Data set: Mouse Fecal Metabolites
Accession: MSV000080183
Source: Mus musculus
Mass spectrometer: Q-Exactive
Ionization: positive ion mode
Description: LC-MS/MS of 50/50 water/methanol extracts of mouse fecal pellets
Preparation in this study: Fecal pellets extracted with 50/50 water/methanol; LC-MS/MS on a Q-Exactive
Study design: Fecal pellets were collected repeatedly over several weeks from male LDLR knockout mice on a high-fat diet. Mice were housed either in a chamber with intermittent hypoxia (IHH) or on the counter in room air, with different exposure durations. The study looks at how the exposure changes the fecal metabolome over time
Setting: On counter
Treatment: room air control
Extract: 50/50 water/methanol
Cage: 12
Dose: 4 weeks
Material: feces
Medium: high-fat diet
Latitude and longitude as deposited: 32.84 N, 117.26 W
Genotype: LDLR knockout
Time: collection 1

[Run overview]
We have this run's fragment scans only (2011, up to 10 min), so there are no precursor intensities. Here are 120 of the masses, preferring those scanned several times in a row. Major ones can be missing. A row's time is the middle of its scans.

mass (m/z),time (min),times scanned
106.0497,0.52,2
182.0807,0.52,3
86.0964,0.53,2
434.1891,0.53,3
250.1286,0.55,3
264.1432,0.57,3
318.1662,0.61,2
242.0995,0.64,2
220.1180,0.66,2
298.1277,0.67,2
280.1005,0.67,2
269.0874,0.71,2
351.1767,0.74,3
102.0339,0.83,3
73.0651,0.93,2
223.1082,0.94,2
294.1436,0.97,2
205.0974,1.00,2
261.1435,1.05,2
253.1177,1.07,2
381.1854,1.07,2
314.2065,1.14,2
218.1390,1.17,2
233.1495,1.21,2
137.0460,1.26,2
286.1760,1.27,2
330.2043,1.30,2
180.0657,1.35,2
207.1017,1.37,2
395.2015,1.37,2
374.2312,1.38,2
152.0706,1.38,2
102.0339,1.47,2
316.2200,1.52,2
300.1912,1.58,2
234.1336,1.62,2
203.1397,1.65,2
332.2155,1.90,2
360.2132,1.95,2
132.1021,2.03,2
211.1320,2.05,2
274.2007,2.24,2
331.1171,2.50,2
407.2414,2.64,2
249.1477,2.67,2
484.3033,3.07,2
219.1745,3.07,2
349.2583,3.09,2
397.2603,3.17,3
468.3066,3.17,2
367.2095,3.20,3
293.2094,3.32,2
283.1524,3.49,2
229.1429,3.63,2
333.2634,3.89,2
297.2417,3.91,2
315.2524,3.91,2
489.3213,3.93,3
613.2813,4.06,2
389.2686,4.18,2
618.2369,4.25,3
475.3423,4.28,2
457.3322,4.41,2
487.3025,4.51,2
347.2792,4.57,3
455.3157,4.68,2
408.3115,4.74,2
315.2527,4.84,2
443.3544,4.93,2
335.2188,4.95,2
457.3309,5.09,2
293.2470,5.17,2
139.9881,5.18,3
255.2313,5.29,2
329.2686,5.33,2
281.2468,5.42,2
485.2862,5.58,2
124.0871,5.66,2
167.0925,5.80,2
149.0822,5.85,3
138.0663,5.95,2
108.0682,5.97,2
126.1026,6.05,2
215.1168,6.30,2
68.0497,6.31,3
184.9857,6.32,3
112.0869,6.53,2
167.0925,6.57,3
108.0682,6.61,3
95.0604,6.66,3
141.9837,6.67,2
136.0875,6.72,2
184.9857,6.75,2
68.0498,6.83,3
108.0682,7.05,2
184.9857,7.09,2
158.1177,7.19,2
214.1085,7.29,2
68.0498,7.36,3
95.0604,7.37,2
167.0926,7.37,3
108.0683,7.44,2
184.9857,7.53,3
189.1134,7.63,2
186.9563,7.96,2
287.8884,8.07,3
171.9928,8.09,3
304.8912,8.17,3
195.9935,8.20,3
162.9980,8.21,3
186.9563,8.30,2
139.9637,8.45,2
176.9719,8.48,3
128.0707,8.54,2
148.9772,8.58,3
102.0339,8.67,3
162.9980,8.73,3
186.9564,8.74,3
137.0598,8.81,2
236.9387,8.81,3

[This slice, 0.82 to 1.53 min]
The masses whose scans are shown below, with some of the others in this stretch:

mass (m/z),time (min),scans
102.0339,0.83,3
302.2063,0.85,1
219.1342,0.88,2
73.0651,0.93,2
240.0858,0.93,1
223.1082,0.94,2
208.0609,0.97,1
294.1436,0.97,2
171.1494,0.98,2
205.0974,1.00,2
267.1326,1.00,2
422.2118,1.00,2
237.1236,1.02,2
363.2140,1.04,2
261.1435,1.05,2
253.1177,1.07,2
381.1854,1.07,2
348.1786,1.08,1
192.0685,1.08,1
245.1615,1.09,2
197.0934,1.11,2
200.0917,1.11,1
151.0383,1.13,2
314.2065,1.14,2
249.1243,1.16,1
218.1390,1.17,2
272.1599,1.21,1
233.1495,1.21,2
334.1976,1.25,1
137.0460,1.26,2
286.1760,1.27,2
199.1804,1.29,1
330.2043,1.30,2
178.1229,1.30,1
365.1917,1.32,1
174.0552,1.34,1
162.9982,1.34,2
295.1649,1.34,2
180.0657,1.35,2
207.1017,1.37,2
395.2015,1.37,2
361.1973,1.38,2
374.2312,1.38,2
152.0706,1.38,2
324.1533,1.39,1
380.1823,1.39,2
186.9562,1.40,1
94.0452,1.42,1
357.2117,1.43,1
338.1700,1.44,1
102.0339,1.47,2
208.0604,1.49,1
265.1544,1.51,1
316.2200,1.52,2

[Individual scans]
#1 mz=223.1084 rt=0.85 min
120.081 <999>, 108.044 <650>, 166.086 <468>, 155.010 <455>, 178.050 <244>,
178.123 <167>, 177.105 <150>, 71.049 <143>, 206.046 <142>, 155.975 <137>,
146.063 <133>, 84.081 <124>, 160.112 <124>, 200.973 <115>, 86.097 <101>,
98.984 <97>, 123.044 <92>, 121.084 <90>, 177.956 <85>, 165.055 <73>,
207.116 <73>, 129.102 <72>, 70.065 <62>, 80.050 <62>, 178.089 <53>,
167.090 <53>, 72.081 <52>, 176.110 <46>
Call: [M+H]+ of C11H14N2O3; probably Glycyl-phenylalanine, NCC(=O)NC(Cc1ccccc1)C(=O)O or a near isomer.
Peak formulas, by exact mass:
178.050: C9H8NO3+ loss of C2H7N
166.086: C9H12NO2+ loss of C2H3NO
165.055: C9H9O3+ loss of C2H6N2
123.044: C7H7O2+
120.081: C8H10N+
108.044: C6H6NO+
86.097: C5H12N+
84.081: C5H10N+
80.050: C5H6N+
72.081: C4H10N+
71.049: C4H7O+
70.065: C4H8N+

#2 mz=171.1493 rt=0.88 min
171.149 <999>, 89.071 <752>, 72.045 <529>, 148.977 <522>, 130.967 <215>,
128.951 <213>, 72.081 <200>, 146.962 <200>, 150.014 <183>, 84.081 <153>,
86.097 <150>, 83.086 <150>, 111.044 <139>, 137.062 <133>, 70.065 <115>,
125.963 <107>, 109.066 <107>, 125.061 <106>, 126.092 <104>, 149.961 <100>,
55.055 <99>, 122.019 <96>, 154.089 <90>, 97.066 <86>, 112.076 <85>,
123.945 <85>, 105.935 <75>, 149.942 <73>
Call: Likely formula C9H18N2O ([M+H]+, ion C9H19N2O+).
Peak formulas, by exact mass:
171.149: C9H19N2O+ precursor
126.092: C7H12NO+ loss of C2H7N
112.076: C6H10NO+ loss of C3H9N
97.066: C6H9O+ loss of C3H10N2
89.071: C3H9N2O+ loss of C6H10
86.097: C5H12N+ loss of C4H7NO
84.081: C5H10N+ loss of C4H9NO
83.086: C6H11+ loss of C3H8N2O
72.081: C4H10N+ loss of C5H9NO
72.045: C3H6NO+ loss of C6H13N
70.065: C4H8N+
55.055: C4H7+
Possible structures for C9H18N2O [M+H]+ (probability):
0.07 3-Cyclohexyl-1,1-dimethylurea, CN(C)C(=O)NC1CCCCC1
0.03 3-butyl-2,3,6,7-tetrahydro-1,4-oxazepin-5-amine, CCCCC1COCCC(N)=N1
0.90 none of these

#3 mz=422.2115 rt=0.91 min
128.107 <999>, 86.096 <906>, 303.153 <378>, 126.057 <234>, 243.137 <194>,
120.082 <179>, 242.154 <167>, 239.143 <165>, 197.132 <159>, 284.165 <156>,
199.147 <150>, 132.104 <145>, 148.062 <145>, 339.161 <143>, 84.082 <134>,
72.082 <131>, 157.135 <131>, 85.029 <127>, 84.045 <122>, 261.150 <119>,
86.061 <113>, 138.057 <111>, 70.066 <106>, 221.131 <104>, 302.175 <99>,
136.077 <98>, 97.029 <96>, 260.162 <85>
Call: Ion formula probably C17H32N3O9+. Another ion of the same compound would help confirm this.
Peak formulas, by exact mass:
303.153: C13H23N2O6+
261.150: C16H21O3+
243.137: C16H19O2+
242.154: C16H20NO+
239.143: C15H17N3+•
199.147: C15H19+
197.132: C15H17+
148.062: C8H8N2O+•
128.107: C7H14NO+
97.029: C5H5O2+
86.096: C5H12N+
86.061: C4H8NO+
85.029: C4H5O2+
84.082: C5H10N+
84.045: C4H6NO+
72.082: C4H10N+
70.066: C4H8N+

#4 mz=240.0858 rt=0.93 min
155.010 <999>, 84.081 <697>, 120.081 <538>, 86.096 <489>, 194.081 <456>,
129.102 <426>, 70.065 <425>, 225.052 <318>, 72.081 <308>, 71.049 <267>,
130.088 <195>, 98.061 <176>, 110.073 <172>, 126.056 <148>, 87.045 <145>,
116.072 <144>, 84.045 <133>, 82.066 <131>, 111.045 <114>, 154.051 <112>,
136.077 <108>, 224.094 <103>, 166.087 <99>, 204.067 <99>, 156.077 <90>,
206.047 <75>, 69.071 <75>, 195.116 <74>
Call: Ion formula probably C11H14NO5+. This scan alone may not settle the call.
Peak formulas, by exact mass:
204.067: C11H10NO3+ loss of 2 H2O
194.081: C10H12NO3+ loss of CH2O2
166.087: C9H12NO2+ loss of C2H2O3
154.051: C7H8NO3+ loss of C4H6O2
136.077: C8H10NO+
120.081: C8H10N+
116.072: C5H10NO2+
111.045: C6H7O2+
98.061: C5H8NO+
87.045: C4H7O2+
84.081: C5H10N+
84.045: C4H6NO+
82.066: C5H8N+
72.081: C4H10N+
71.049: C4H7O+
70.065: C4H8N+
69.071: C5H9+

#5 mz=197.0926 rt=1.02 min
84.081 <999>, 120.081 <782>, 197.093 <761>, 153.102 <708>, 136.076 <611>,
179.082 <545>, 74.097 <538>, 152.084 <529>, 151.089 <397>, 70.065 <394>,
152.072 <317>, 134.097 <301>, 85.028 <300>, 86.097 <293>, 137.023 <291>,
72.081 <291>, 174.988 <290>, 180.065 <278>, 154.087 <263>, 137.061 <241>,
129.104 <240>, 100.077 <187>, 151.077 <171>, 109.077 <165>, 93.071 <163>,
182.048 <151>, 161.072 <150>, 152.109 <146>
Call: Ion formula probably C9H13N2O3+.
Peak formulas, by exact mass:
197.093: C9H13N2O3+ precursor
180.065: C9H10NO3+ loss of NH3
179.082: C9H11N2O2+ loss of H2O
154.087: C8H12NO2+ loss of HNCO
153.102: C8H13N2O+ loss of CO2
137.023: C7H5O3+ loss of C2H8N2
136.076: C8H10NO+ loss of CH3NO2
120.081: C8H10N+ loss of CH3NO3
100.077: C5H10NO+ loss of C4H3NO2
93.071: C7H9+
85.028: C4H5O2+
84.081: C5H10N+
72.081: C4H10N+
70.065: C4H8N+

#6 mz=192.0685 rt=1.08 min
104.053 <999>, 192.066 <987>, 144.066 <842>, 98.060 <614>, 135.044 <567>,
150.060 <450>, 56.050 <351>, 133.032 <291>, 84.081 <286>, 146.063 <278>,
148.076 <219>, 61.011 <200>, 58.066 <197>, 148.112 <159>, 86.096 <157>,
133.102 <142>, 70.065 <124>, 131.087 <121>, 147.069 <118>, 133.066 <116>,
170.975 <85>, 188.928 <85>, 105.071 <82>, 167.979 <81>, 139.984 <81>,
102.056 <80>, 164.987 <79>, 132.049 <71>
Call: Level 3: C7H13NO3S | [M+H]+ | N-acetyl-dl-methionine or isomer | O=C(C)NC(CCSC)C(=O)O Could also be CCCC(=O)NC(CS)C(=O)O.
Peak formulas, by exact mass:
146.063: C6H12NOS+ loss of CH2O2
144.066: C6H10NO3+ loss of CH4S
133.032: C5H9O2S+ loss of C2H5NO
104.053: C4H10NS+ loss of C3H4O3
102.056: C4H8NO2+ loss of C3H6OS
98.060: C5H8NO+ loss of C2H6O2S
61.011: C2H5S+
56.050: C3H6N+

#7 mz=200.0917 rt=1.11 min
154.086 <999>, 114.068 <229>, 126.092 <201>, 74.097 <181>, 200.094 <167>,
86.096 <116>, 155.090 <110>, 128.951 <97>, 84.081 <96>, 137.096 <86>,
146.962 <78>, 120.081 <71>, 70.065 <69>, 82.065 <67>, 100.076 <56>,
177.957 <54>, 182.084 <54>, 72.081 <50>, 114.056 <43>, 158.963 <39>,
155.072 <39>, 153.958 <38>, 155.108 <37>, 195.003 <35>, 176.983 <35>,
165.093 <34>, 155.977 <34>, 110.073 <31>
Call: The ion is C9H14NO4+.
Peak formulas, by exact mass:
154.086: C8H12NO2+ loss of CH2O2
126.092: C7H12NO+ loss of C2H2O3
120.081: C8H10N+ loss of CH4O4
100.076: C5H10NO+
86.096: C5H12N+
84.081: C5H10N+
82.065: C5H8N+
72.081: C4H10N+
70.065: C4H8N+
Possible structures for C9H13NO4 [M+H]+ (probability):
0.14 1-(2-oxopropanoyl)piperidine-2-carboxylic acid, CC(=O)C(=O)N1CCCCC1C(=O)O
0.86 none of these

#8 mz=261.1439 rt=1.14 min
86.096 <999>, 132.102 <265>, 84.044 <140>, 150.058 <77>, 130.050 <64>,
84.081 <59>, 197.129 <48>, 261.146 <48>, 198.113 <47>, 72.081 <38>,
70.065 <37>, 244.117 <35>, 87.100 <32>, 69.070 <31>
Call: Formula C11H20N2O5, ion [M+H]+. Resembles gamma-Glutamylleucine (OC(CCC(N)C(=O)O)=NC(CC(C)C)C(=O)O) but not peak for peak; possibly an isomer.
Peak formulas, by exact mass:
261.146: C11H21N2O5+ precursor
244.117: C11H18NO5+ loss of NH3
198.113: C10H16NO3+ loss of CH5NO2
132.102: C6H14NO2+
130.050: C5H8NO3+
86.096: C5H12N+
84.044: C4H6NO+

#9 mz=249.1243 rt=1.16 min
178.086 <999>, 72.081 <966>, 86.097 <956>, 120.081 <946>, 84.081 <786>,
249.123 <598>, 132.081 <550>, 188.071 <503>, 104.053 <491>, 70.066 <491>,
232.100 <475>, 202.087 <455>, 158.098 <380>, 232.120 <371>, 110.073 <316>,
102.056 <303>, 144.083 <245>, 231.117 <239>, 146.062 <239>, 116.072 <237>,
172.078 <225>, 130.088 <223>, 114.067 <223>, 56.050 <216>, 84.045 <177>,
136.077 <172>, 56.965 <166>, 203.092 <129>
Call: Ion formula probably C13H17N2O3+.
Peak formulas, by exact mass:
249.123: C13H17N2O3+ precursor
232.120: C13H16N2O2+•
202.087: C12H12NO2+ loss of CH5NO
188.071: C11H10NO2+ loss of C2H7NO
178.086: C10H12NO2+ loss of C3H5NO
136.077: C8H10NO+
132.081: C9H10N+
120.081: C8H10N+
102.056: C4H8NO2+
86.097: C5H12N+
84.081: C5H10N+
84.045: C4H6NO+
72.081: C4H10N+
70.066: C4H8N+
56.050: C3H6N+

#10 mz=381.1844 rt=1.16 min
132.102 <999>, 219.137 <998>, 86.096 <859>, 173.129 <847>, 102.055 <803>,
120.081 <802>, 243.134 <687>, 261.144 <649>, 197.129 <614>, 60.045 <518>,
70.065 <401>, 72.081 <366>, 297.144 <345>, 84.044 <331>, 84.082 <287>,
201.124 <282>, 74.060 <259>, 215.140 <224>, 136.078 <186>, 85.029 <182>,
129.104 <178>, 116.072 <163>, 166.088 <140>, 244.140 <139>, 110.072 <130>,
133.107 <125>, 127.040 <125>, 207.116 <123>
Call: Likely formula C15H28N2O9 ([M+H]+, ion C15H29N2O9+).
Peak formulas, by exact mass:
297.144: C14H21N2O5+
261.144: C11H21N2O5+
243.134: C11H19N2O4+
219.137: C14H19O2+
215.140: C10H19N2O3+
201.124: C9H17N2O3+
197.129: C10H17N2O2+
173.129: C8H17N2O2+
132.102: C6H14NO2+
120.081: C8H10N+
116.072: C5H10NO2+
102.055: C4H8NO2+
86.096: C5H12N+
85.029: C4H5O2+
84.082: C5H10N+
84.044: C4H6NO+
74.060: C3H8NO+
72.081: C4H10N+
70.065: C4H8N+
60.045: C2H6NO+

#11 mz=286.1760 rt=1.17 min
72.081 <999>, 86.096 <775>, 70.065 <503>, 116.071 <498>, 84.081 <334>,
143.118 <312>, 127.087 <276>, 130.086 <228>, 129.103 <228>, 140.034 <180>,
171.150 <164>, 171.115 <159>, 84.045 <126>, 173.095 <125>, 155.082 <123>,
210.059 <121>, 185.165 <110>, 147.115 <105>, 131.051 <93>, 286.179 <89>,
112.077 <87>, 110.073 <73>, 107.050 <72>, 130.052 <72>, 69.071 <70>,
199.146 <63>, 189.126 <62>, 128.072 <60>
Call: Likely formula C13H23N3O4 ([M+H]+, ion C13H24N3O4+). Likely class: Carboxylic acids and derivatives.
Peak formulas, by exact mass:
286.179: C13H24N3O4+ precursor
185.165: C10H21N2O+
173.095: C10H11N3+•
171.150: C9H19N2O+
155.082: C7H11N2O2+
143.118: C7H15N2O+
140.034: C6H6NO3+
130.086: C6H12NO2+
129.103: C6H13N2O+
128.072: C6H10NO2+
127.087: C6H11N2O+
116.071: C5H10NO2+
112.077: C6H10NO+
107.050: C7H7O+
86.096: C5H12N+
84.081: C5H10N+
84.045: C4H6NO+
72.081: C4H10N+
70.065: C4H8N+
69.071: C5H9+

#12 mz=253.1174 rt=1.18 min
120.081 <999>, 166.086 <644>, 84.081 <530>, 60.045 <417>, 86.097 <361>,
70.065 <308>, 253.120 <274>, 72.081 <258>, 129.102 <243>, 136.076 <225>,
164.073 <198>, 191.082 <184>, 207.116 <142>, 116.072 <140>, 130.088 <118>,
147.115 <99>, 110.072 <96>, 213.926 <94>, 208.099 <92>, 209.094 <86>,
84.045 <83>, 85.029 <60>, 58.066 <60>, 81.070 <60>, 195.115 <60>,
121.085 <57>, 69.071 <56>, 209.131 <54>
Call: Formula C12H16N2O4, ion [M+H]+. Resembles Ser-phe (NC(CO)C(=O)NC(Cc1ccccc1)C(=O)O) but not peak for peak; possibly an isomer.
Peak formulas, by exact mass:
253.120: C12H17N2O4+ precursor
166.086: C9H12NO2+ loss of C3H5NO2
136.076: C8H10NO+
129.102: C6H13N2O+
120.081: C8H10N+
86.097: C5H12N+
85.029: C4H5O2+
84.081: C5H10N+
84.045: C4H6NO+
81.070: C6H9+
72.081: C4H10N+
70.065: C4H8N+
69.071: C5H9+
60.045: C2H6NO+

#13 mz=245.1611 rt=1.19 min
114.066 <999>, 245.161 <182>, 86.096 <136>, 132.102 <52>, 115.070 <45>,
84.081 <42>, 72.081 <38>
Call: Likely formula C10H20N4O3 ([M+H]+, ion C10H21N4O3+). Likely class: Carboxylic acids and derivatives.
Peak formulas, by exact mass:
245.161: C10H21N4O3+ precursor
132.102: C6H14NO2+
114.066: C4H8N3O+
86.096: C5H12N+
84.081: C5H10N+
Possible structures for C10H20N4O3 [M+H]+ (probability):
0.11 CCC(C)C(NC(=O)CN(C)C(=N)N)C(=O)O
0.10 CC(C)CC(NC(=O)CN(C)C(=N)N)C(=O)O
0.79 none of these

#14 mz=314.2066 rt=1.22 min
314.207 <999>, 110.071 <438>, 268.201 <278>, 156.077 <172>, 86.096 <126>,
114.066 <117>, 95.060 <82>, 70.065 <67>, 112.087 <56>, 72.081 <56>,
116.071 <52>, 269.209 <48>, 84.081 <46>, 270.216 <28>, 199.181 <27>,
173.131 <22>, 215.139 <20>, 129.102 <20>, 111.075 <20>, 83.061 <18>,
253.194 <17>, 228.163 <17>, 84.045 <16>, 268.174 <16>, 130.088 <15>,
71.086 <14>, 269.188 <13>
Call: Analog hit: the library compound | CCCCCCCCC(=O)NC(Cc1c[nH]cn1)C(=O)O | [M+H]+ | delta +18.0106 | +H2O. That gives C15H28N3O4+. Suggests water added: a hydrated form, or a less dehydrated ion of the same compound. The scaffold is a hypothesis.
Peak formulas, by exact mass:
314.207: C15H28N3O4+ precursor
270.216: C14H28N3O2+ loss of CO2
269.188: C14H25N2O3+ loss of CH3NO
268.201: C14H26N3O2+ loss of CH2O2
156.077: C6H10N3O2+
129.102: C6H13N2O+
116.071: C5H10NO2+
112.087: C5H10N3+
110.071: C5H8N3+
95.060: C5H7N2+
86.096: C5H12N+
84.081: C5H10N+
84.045: C4H6NO+
83.061: C4H7N2+
72.081: C4H10N+
70.065: C4H8N+

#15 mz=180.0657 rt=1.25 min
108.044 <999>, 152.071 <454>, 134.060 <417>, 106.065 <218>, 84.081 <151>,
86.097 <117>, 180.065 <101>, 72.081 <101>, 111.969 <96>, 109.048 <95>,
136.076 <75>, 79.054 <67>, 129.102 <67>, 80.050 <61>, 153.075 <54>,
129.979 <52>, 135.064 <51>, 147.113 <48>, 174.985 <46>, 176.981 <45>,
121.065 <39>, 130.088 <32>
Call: The ion is C9H10NO3+.
Peak formulas, by exact mass:
180.065: C9H10NO3+ precursor
152.071: C8H10NO2+ loss of CO
136.076: C8H10NO+ loss of CO2
134.060: C8H8NO+ loss of CH2O2
108.044: C6H6NO+ loss of C3H4O2
106.065: C7H8N+ loss of C2H2O3
80.050: C5H6N+
79.054: C6H7+

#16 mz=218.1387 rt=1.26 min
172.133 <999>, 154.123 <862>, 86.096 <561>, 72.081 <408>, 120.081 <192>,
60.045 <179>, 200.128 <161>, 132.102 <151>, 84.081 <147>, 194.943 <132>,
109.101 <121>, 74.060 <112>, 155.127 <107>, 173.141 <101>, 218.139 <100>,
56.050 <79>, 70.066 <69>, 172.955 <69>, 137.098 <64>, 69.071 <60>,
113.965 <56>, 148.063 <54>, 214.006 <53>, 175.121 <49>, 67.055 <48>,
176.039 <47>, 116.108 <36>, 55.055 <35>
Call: The ion is C10H20NO4+. Likely class: Carboxylic acids and derivatives.
Peak formulas, by exact mass:
218.139: C10H20NO4+ precursor
200.128: C10H18NO3+ loss of H2O
172.133: C9H18NO2+ loss of CH2O2
154.123: C9H16NO+ loss of CH2O2 + H2O
132.102: C6H14NO2+ loss of C4H6O2
120.081: C8H10N+
109.101: C8H13+
86.096: C5H12N+
84.081: C5H10N+
74.060: C3H8NO+
72.081: C4H10N+
70.066: C4H8N+
69.071: C5H9+
67.055: C5H7+
60.045: C2H6NO+
56.050: C3H6N+

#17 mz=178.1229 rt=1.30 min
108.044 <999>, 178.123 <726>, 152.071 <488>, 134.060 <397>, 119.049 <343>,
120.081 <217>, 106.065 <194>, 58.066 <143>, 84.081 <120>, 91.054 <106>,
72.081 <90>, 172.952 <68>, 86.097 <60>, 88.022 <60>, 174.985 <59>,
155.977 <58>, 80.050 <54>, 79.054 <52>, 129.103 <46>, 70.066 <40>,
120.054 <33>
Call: The ion is C11H16NO+.
Peak formulas, by exact mass:
178.123: C11H16NO+ precursor
134.060: C8H8NO+ loss of C3H8
120.081: C8H10N+ loss of C3H6O
119.049: C8H7O+ loss of C3H9N
108.044: C6H6NO+ loss of C5H10
106.065: C7H8N+ loss of C4H8O
91.054: C7H7+ loss of C4H9NO
86.097: C5H12N+ loss of C6H4O
84.081: C5H10N+ loss of C6H6O
80.050: C5H6N+ loss of C6H10O
79.054: C6H7+ loss of C5H9NO
72.081: C4H10N+
58.066: C3H8N+

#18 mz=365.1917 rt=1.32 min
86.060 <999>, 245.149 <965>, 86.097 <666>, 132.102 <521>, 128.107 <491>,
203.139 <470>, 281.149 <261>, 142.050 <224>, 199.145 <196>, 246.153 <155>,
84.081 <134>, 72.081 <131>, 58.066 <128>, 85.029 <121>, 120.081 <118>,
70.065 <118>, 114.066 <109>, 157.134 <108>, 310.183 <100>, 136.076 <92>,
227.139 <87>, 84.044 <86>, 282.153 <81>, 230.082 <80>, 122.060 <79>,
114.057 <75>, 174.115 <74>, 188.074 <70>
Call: Likely formula C15H28N2O8 ([M+H]+, ion C15H29N2O8+).
Peak formulas, by exact mass:
281.149: C14H21N2O4+
245.149: C11H21N2O4+
227.139: C11H19N2O3+
203.139: C9H19N2O3+
199.145: C10H19N2O2+
157.134: C8H17N2O+
142.050: C6H8NO3+
136.076: C8H10NO+
132.102: C6H14NO2+
128.107: C7H14NO+
122.060: C7H8NO+
120.081: C8H10N+
86.097: C5H12N+
86.060: C4H8NO+
85.029: C4H5O2+
84.081: C5H10N+
84.044: C4H6NO+
72.081: C4H10N+
70.065: C4H8N+
58.066: C3H8N+

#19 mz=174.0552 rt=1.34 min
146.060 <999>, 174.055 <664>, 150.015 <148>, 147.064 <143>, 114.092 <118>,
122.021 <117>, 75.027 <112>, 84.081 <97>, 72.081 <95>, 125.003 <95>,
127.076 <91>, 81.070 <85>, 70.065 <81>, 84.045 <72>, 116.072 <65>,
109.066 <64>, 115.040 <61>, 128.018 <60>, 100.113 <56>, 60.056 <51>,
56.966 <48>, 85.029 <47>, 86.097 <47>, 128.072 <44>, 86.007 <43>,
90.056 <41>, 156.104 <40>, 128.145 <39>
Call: Likely formula C10H7NO2 ([M+H]+, ion C10H8NO2+).
Peak formulas, by exact mass:
174.055: C10H8NO2+ precursor
146.060: C9H8NO+ loss of CO
85.029: C4H5O2+ loss of C6H3N

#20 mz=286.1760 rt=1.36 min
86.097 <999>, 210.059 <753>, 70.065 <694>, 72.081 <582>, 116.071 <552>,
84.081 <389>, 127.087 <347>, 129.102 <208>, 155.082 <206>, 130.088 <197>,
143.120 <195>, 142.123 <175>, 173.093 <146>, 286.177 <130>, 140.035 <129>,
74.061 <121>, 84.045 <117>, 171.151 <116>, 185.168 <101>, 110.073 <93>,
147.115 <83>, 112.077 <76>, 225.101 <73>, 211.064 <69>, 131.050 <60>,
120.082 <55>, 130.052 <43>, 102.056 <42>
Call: Likely formula C13H23N3O4 ([M+H]+, ion C13H24N3O4+).
Peak formulas, by exact mass:
286.177: C13H24N3O4+ precursor
173.093: C7H13N2O3+
155.082: C7H11N2O2+
142.123: C8H16NO+
140.035: C6H6NO3+
131.050: C9H7O+
129.102: C6H13N2O+
127.087: C6H11N2O+
120.082: C8H10N+
116.071: C5H10NO2+
112.077: C6H10NO+
102.056: C4H8NO2+
86.097: C5H12N+
84.081: C5H10N+
84.045: C4H6NO+
74.061: C3H8NO+
72.081: C4H10N+
70.065: C4H8N+

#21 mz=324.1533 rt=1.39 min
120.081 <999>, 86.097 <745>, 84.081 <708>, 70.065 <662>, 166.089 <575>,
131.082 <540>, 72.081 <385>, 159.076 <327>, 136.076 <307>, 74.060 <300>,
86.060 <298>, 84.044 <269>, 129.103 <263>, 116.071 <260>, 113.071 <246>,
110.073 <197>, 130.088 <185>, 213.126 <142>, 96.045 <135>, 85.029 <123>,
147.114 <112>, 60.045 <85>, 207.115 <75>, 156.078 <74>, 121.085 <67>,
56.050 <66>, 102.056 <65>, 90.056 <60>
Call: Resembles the [M+H]+ spectrum of Glu-Val-Phe (CC(C)C(NC(=O)C(N)CCC(=O)O)C(=O)NC(Cc1ccccc1)C(=O)O, m/z 394.1973); the precursor differs by -C4H6O. So [M+H]+ of C15H21N3O5. The formula is firmer than the structure.
Peak formulas, by exact mass:
159.076: C6H11N2O3+
136.076: C8H10NO+
131.082: C5H11N2O2+
129.103: C6H13N2O+
120.081: C8H10N+
116.071: C5H10NO2+
113.071: C5H9N2O+
102.056: C4H8NO2+
96.045: C5H6NO+
86.097: C5H12N+
86.060: C4H8NO+
84.081: C5H10N+
84.044: C4H6NO+
74.060: C3H8NO+
72.081: C4H10N+
70.065: C4H8N+
60.045: C2H6NO+
56.050: C3H6N+

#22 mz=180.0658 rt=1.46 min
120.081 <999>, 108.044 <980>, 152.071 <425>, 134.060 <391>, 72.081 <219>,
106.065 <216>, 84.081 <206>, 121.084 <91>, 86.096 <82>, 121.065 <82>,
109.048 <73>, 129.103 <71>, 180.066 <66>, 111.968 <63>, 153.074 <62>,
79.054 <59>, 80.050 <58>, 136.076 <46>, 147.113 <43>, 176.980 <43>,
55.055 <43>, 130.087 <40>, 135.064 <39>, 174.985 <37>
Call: The ion is C9H10NO3+.
Peak formulas, by exact mass:
180.066: C9H10NO3+ precursor
152.071: C8H10NO2+ loss of CO
136.076: C8H10NO+ loss of CO2
134.060: C8H8NO+ loss of CH2O2
121.065: C8H9O+ loss of CHNO2
108.044: C6H6NO+ loss of C3H4O2
106.065: C7H8N+ loss of C2H2O3
80.050: C5H6N+
79.054: C6H7+
55.055: C4H7+
Possible structures (probability):
0.12 2-[2-formyl-5-(hydroxymethyl)pyrrol-1-yl]propanoic acid, CC(C(=O)O)n1c(C=O)ccc1CO as [M+H-H2O]+ (in silico)
0.08 CC1C(=O)OCc2ccc(C=O)n21 as [M+H]+
0.80 none of these

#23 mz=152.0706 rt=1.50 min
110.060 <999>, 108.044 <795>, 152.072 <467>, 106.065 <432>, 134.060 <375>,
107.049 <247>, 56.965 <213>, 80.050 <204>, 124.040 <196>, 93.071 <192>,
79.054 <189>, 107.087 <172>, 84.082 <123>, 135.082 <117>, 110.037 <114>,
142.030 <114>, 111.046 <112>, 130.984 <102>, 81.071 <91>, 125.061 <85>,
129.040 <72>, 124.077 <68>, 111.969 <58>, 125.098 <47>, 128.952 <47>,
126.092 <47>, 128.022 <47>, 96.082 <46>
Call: The ion is C8H10NO2+. Possibly formed in the source.
Peak formulas, by exact mass:
152.072: C8H10NO2+ precursor
134.060: C8H8NO+ loss of H2O
124.077: C7H10NO+ loss of CO
124.040: C6H6NO2+ loss of C2H4
110.060: C6H8NO+ loss of C2H2O
110.037: C6H6O2+•
108.044: C6H6NO+ loss of C2H4O
107.049: C7H7O+ loss of CH3NO
106.065: C7H8N+ loss of CH2O2
96.082: C6H10N+ loss of C2O2
93.071: C7H9+ loss of CHNO2
81.071: C6H9+ loss of C2HNO2
80.050: C5H6N+ loss of C3H4O2
79.054: C6H7+ loss of C2H3NO2

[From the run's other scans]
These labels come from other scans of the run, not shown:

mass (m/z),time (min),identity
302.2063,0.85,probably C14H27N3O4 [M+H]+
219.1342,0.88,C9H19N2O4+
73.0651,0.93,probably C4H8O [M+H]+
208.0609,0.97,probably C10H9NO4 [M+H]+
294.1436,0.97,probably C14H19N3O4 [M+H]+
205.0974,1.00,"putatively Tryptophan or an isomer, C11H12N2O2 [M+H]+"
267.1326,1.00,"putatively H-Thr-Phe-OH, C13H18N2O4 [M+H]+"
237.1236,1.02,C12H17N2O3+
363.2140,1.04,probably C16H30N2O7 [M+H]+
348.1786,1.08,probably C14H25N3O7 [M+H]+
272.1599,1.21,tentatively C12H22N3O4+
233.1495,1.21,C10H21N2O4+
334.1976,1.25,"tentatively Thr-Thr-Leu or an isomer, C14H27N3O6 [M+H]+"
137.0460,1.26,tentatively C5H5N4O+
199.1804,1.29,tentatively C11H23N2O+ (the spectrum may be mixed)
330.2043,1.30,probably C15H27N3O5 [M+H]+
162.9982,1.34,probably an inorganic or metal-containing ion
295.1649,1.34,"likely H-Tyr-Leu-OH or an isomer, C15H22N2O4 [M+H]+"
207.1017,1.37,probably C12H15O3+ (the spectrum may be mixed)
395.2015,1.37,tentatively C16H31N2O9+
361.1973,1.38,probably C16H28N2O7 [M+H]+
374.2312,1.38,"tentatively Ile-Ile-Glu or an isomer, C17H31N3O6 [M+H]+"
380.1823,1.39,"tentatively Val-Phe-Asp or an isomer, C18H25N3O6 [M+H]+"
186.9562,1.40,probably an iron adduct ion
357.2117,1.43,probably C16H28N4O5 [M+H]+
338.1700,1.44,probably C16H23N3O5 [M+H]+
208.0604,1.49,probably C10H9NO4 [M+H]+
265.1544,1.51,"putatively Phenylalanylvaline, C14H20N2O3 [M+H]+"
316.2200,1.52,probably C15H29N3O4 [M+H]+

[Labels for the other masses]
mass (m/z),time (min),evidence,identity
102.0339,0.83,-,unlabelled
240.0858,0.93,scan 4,tentatively C11H14NO5+
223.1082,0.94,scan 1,"likely Glycyl-phenylalanine or an isomer, C11H14N2O3 [M+H]+"
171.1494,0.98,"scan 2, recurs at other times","probably C9H18N2O [M+H]+ (perhaps background, or a peak's tail)"
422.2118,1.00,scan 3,tentatively C17H32N3O9+
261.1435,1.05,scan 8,"tentatively gamma-Glutamylleucine or an isomer, C11H20N2O5 [M+H]+"
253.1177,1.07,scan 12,"tentatively Ser-phe or an isomer, C12H16N2O4 [M+H]+"
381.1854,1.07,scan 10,probably C15H28N2O9 [M+H]+
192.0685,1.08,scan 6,"tentatively N-acetyl-dl-methionine or an isomer, C7H13NO3S [M+H]+"
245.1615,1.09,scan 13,probably C10H20N4O3 [M+H]+
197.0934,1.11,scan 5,tentatively C9H13N2O3+
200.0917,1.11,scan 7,C9H14NO4+
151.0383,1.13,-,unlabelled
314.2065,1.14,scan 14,C15H28N3O4+
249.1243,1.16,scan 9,tentatively C13H17N2O3+
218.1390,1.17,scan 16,C10H20NO4+
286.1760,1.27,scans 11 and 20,probably C13H23N3O4 [M+H]+
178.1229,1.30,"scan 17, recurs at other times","C11H16NO+ (perhaps background, or a peak's tail)"
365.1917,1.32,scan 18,probably C15H28N2O8 [M+H]+
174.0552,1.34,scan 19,probably C10H7NO2 [M+H]+
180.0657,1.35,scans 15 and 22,C9H10NO3+
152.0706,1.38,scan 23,C8H10NO2+
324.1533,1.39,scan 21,probably C15H21N3O5 [M+H]+
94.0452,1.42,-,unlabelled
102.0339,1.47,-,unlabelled